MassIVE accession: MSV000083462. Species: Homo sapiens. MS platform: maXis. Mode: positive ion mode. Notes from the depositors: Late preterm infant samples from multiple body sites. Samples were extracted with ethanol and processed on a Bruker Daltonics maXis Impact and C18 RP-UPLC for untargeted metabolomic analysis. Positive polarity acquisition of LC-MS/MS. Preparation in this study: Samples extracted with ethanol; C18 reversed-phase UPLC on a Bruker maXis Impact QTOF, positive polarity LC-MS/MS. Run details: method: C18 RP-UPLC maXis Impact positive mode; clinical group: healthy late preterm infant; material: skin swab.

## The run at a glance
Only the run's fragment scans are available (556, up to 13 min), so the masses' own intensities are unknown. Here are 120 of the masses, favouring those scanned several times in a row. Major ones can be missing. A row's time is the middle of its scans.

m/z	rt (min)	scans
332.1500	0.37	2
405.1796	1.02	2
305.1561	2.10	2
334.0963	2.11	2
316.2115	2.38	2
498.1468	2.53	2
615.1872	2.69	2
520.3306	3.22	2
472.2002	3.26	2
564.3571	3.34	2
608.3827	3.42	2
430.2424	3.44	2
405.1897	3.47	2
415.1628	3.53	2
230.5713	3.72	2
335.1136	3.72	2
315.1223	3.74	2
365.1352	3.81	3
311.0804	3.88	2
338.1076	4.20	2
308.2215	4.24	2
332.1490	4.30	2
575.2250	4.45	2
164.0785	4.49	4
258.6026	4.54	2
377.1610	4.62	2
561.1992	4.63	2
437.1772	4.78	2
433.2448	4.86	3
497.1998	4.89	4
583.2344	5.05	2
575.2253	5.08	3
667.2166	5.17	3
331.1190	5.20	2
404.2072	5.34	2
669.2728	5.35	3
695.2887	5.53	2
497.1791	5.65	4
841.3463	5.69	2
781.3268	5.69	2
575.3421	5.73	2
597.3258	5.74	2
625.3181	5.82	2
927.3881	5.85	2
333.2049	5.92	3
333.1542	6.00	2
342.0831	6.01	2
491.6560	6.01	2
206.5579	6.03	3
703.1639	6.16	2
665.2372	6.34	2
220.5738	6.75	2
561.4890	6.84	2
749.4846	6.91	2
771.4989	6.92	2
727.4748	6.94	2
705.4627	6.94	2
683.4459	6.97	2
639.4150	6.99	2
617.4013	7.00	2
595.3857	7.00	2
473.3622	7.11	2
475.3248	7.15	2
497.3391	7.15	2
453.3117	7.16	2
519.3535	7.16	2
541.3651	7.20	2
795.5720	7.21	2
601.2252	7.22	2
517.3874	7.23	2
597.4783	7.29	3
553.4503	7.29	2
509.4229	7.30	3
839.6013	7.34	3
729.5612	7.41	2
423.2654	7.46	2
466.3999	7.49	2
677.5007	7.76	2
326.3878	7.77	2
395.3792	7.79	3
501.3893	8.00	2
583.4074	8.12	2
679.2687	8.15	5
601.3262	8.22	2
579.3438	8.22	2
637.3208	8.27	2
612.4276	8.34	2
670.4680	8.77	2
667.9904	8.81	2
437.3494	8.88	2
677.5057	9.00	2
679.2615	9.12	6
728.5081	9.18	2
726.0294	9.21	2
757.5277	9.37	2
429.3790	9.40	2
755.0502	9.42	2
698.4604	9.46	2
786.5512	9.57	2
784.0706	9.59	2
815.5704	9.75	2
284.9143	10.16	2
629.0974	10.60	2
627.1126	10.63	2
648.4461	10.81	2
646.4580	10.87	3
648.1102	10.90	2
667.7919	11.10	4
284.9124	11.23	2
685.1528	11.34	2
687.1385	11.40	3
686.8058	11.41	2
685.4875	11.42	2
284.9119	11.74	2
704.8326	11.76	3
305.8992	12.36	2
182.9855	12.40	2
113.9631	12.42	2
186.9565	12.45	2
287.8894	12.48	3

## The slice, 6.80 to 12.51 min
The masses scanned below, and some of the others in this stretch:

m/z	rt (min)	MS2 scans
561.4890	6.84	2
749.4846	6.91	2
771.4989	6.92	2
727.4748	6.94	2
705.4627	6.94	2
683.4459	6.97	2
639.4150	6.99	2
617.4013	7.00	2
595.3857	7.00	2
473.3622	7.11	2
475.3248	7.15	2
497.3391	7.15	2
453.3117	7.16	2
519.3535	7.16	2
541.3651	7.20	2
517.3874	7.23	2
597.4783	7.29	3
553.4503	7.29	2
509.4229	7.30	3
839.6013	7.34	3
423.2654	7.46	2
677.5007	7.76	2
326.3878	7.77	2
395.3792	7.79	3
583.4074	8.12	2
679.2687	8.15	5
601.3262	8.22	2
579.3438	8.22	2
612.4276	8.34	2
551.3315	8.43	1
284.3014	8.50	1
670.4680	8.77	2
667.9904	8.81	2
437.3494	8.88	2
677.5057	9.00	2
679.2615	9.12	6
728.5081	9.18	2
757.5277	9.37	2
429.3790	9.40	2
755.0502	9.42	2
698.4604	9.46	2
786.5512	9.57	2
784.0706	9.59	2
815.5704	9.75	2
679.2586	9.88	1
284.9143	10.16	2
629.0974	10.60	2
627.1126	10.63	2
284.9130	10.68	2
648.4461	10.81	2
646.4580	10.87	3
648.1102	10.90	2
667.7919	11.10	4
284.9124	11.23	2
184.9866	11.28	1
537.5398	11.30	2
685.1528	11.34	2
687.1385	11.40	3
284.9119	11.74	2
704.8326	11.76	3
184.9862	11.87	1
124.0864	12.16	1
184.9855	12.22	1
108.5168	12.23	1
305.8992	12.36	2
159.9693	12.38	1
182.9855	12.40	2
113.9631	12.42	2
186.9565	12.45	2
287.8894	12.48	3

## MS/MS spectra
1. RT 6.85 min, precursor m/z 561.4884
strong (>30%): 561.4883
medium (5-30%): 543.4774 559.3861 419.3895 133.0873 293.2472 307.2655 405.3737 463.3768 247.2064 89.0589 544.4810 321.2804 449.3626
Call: The ion is C36H65O4+. Estimated probability 0.94.
Peak formulas, by exact mass: 561.4883 C36H65O4+ (precursor); 543.4774 C36H63O3+ loss of H2O; 463.3768 C29H51O4+ loss of C7H14; 449.3626 C28H49O4+ loss of C8H16; 419.3895 C28H51O2+ loss of C8H14O2; 405.3737 C27H49O2+ loss of C9H16O2; 321.2804 C21H37O2+; 307.2655 C20H35O2+; 293.2472 C19H33O2+; 247.2064 C17H27O+

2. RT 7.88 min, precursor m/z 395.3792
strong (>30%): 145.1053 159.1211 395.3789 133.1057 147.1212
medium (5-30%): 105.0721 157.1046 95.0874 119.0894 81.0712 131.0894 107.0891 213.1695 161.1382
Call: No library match. Formula: undetermined. Low-mass fragments fit 95.0874 C7H11+, 81.0712 C6H9+.

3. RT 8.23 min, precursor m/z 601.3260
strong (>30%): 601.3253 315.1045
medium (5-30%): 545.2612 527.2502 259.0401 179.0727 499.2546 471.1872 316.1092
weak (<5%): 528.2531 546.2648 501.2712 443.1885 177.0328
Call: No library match. Formula candidates: C30H49O12+ 0.11. Mass differences fit C4H8 to 545.2612.

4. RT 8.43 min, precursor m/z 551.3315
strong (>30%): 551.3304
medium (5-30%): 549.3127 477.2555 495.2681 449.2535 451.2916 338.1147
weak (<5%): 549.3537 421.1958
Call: Tentative composition C33H44FN2O4+. A better scan would help confirm this. Estimated probability 0.73.
Peak formulas, by exact mass: 551.3304 C33H44FN2O4+ (precursor); 495.2681 C29H36FN2O4+ loss of C4H8; 477.2555 C29H34FN2O3+ loss of C4H10O; 451.2916 C28H39N2O3+ loss of C5H5FO; 449.2535 C29H34FO3+ loss of C4H10N2O; 421.1958 C25H26FN2O3+ loss of C8H18O
Ranked candidates for C33H43FN2O4 [M+H]+: Cc1nc2c(cc(C3CCC(C)(C)CC3)n2C)c(-c2cc(F)c3c(c2C)CCCO3)c1C(OC(C)(C)C)C(=O)O 27%; something else 73%

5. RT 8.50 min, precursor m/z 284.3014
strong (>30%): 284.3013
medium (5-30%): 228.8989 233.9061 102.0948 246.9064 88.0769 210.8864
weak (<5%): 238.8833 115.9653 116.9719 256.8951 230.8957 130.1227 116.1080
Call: Reads as inorganic or metal-containing ion. Estimated probability 0.80.

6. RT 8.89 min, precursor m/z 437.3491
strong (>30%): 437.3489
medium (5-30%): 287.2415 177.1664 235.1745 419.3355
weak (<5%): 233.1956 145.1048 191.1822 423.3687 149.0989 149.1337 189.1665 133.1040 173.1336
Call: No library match. Formula: undetermined. Mass differences fit H2O to 419.3355. Low-mass fragments fit 149.1337 C11H17+.

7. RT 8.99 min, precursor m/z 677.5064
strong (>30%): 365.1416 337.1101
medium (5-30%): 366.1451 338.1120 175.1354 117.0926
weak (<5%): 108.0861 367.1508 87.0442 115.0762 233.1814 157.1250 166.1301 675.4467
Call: Tentative composition C37H70N2NaO7+. A better scan would help confirm this.

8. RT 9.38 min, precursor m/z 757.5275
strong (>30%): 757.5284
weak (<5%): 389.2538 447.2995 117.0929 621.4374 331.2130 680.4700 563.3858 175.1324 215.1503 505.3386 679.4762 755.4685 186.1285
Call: Tentative composition C42H75N2NaO6P+. Another ion of the same compound would help confirm this. Estimated probability 0.86.
Peak formulas, by exact mass: 757.5284 C42H75N2NaO6P+ (precursor); 679.4762 C36H69N2NaO6P+ loss of C6H6; 215.1503 C12H20N2Na+; 186.1285 C13H16N+; 175.1324 C9H19O3+; 117.0929 C6H13O2+

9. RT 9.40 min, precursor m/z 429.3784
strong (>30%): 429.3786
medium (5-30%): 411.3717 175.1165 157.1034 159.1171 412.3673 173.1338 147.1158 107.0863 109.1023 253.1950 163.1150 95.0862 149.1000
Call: The ion is C29H49O2+. A better scan would help confirm this.

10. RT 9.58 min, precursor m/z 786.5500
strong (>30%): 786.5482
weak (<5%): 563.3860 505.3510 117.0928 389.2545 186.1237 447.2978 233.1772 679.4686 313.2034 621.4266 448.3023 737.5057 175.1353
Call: A weak lead: PC O-36:6, C44H78NO7P, [M+Na]+. Another ion of the same compound would help confirm this. Estimated probability 0.63.
Peak formulas, by exact mass: 786.5482 C44H78NNaO7P+ (precursor); 233.1772 C12H25O4+; 186.1237 C11H17NNa+; 117.0928 C6H13O2+

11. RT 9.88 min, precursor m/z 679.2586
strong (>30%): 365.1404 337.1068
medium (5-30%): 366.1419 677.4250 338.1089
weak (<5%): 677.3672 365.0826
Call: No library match. Formula candidates: C33H43O15+ 0.27.

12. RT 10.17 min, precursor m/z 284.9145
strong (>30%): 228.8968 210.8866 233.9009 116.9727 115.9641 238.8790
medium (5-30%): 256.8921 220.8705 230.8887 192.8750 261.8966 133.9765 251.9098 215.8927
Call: Reads as inorganic or metal-containing ion. Estimated probability 0.80.

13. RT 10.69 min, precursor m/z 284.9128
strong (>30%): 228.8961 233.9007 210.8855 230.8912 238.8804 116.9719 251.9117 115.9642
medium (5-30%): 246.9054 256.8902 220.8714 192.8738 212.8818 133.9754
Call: Reads as inorganic or metal-containing ion. Estimated probability 0.80.

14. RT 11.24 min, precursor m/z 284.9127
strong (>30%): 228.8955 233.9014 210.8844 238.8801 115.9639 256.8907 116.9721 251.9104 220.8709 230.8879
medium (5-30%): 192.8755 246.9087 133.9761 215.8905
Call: Reads as inorganic or metal-containing ion. Estimated probability 0.80.

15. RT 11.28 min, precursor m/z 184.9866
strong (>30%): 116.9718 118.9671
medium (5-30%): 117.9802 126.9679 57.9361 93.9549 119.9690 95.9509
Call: Reads as inorganic or metal-containing ion. Estimated probability 0.80.

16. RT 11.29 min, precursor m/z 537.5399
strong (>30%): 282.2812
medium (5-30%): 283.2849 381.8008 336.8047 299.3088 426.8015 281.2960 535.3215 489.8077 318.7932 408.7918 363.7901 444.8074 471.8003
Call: [M+H]+ of C34H68N2O2; a weak lead is N-[2-(hexadecanoylamino)ethyl]hexadecanamide, CCCCCCCCCCCCCCCC(=O)NCCNC(=O)CCCCCCCCCCCCCCC or something close to it. Estimated probability 0.65. Likely class: Fatty Acyls.
Peak formulas, by exact mass: 299.3088 C18H39N2O+; 282.2812 C18H36NO+; 281.2960 C18H37N2+

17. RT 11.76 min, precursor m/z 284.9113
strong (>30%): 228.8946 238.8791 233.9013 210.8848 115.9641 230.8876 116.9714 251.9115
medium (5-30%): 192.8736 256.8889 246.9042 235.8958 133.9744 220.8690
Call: Reads as inorganic or metal-containing ion. Estimated probability 0.80.

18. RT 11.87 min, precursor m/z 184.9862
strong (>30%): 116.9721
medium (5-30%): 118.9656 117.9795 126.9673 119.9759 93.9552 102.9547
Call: Reads as inorganic or metal-containing ion. Estimated probability 0.80.

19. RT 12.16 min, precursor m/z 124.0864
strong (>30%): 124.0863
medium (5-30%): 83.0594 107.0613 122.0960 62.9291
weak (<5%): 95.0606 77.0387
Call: The ion is C6H10N3+. Estimated probability 1.00.
Peak formulas, by exact mass: 124.0863 C6H10N3+ (precursor); 107.0613 C6H7N2+ loss of NH3; 95.0606 C5H7N2+ loss of CH3N; 83.0594 C4H7N2+ loss of C2H3N

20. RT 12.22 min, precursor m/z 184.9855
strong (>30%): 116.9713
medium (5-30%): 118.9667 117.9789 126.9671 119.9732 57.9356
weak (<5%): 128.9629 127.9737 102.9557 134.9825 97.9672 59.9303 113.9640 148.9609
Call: Reads as inorganic or metal-containing ion. Estimated probability 0.80.

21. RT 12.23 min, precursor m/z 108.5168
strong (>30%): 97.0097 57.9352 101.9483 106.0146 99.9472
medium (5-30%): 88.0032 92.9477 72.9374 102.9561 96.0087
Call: Reads as inorganic or metal-containing ion. A better scan would help confirm this. Estimated probability 0.72.

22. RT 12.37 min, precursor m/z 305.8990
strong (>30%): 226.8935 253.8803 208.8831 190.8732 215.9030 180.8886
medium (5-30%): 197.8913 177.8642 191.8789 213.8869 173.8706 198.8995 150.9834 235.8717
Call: Reads as inorganic or metal-containing ion. Estimated probability 0.80.

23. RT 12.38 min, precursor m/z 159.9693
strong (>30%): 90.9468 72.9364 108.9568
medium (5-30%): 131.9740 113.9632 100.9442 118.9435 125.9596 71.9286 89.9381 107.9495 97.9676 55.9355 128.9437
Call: Reads as inorganic or metal-containing ion. Estimated probability 0.80.

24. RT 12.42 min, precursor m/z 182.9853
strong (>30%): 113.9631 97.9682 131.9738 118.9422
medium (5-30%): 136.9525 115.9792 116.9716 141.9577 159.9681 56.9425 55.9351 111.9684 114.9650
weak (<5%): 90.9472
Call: Reads as inorganic or metal-containing ion. Estimated probability 0.80.

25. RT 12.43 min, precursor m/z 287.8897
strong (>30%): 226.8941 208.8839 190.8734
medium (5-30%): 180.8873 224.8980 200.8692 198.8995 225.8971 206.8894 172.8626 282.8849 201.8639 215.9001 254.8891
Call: Reads as inorganic or metal-containing ion. Estimated probability 0.80.

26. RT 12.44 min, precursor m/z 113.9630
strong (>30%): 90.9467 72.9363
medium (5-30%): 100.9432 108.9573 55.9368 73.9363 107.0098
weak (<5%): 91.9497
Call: Reads as inorganic or metal-containing ion. Estimated probability 0.80.

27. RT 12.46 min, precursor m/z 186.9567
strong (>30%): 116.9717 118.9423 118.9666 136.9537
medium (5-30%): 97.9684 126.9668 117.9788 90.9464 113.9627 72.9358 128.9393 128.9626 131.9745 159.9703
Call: Reads as inorganic or metal-containing ion. Estimated probability 0.80.

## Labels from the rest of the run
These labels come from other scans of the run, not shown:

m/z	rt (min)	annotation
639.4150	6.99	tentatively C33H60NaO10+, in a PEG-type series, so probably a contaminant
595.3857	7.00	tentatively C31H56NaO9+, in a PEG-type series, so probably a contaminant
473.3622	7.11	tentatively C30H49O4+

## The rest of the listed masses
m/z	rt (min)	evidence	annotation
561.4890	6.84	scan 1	C36H65O4+
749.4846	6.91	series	probably an ethoxylated polymer, one of a series with steps of C2H4O
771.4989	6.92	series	probably an ethoxylated polymer, one of a series with steps of C2H4O
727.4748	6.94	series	probably an ethoxylated polymer, one of a series with steps of C2H4O
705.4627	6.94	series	probably an ethoxylated polymer, one of a series with steps of C2H4O
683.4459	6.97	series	probably an ethoxylated polymer, one of a series with steps of C2H4O
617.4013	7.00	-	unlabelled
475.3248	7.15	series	probably an ethoxylated polymer, one of a series with steps of C2H4O
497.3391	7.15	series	probably an ethoxylated polymer, one of a series with steps of C2H4O
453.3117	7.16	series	probably an ethoxylated polymer, one of a series with steps of C2H4O
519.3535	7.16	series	probably an ethoxylated polymer, one of a series with steps of C2H4O
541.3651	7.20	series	probably an ethoxylated polymer, one of a series with steps of C2H4O
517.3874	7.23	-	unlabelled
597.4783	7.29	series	probably an ethoxylated polymer, one of a series with steps of C2H4O
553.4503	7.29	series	probably an ethoxylated polymer, one of a series with steps of C2H4O
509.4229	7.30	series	probably an ethoxylated polymer, one of a series with steps of C2H4O
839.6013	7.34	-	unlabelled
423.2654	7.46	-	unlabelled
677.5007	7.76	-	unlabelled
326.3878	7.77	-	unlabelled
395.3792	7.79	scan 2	unlabelled
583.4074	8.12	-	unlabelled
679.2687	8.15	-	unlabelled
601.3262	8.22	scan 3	unlabelled
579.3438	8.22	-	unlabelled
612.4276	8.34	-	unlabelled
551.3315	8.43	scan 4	tentatively C33H44FN2O4+
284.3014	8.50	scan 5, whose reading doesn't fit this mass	unlabelled
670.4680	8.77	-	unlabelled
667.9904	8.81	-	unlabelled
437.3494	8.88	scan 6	unlabelled
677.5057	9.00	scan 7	tentatively C37H70N2NaO7+
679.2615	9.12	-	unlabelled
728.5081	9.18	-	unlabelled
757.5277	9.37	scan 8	tentatively C42H75N2NaO6P+
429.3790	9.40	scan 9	probably C29H49O2+
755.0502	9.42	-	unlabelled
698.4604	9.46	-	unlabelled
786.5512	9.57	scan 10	tentatively PC O-36:6, C44H78NO7P [M+Na]+
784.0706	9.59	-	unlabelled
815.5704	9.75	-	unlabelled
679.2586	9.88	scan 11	unlabelled
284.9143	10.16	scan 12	probably an inorganic or metal-containing ion
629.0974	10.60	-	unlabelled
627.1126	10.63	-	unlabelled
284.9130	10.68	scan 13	probably an inorganic or metal-containing ion
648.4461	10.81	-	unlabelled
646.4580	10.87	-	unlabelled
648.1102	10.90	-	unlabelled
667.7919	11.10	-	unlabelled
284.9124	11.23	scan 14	probably an inorganic or metal-containing ion
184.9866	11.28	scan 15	probably an inorganic or metal-containing ion
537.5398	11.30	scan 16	tentatively N-[2-(hexadecanoylamino)ethyl]hexadecanamide or an isomer, C34H68N2O2 [M+H]+, usually a lab contaminant
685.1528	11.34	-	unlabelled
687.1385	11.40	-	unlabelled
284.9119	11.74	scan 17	probably an inorganic or metal-containing ion
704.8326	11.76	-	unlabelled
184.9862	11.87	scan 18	probably an inorganic or metal-containing ion
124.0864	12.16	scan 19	C6H10N3+
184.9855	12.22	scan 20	probably an inorganic or metal-containing ion
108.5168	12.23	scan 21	probably an inorganic or metal-containing ion
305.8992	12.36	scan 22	probably an inorganic or metal-containing ion
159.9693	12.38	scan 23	probably an inorganic or metal-containing ion
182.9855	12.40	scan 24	probably an inorganic or metal-containing ion
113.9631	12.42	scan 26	probably an inorganic or metal-containing ion
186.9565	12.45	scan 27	probably an inorganic or metal-containing ion
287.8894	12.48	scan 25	probably an inorganic or metal-containing ion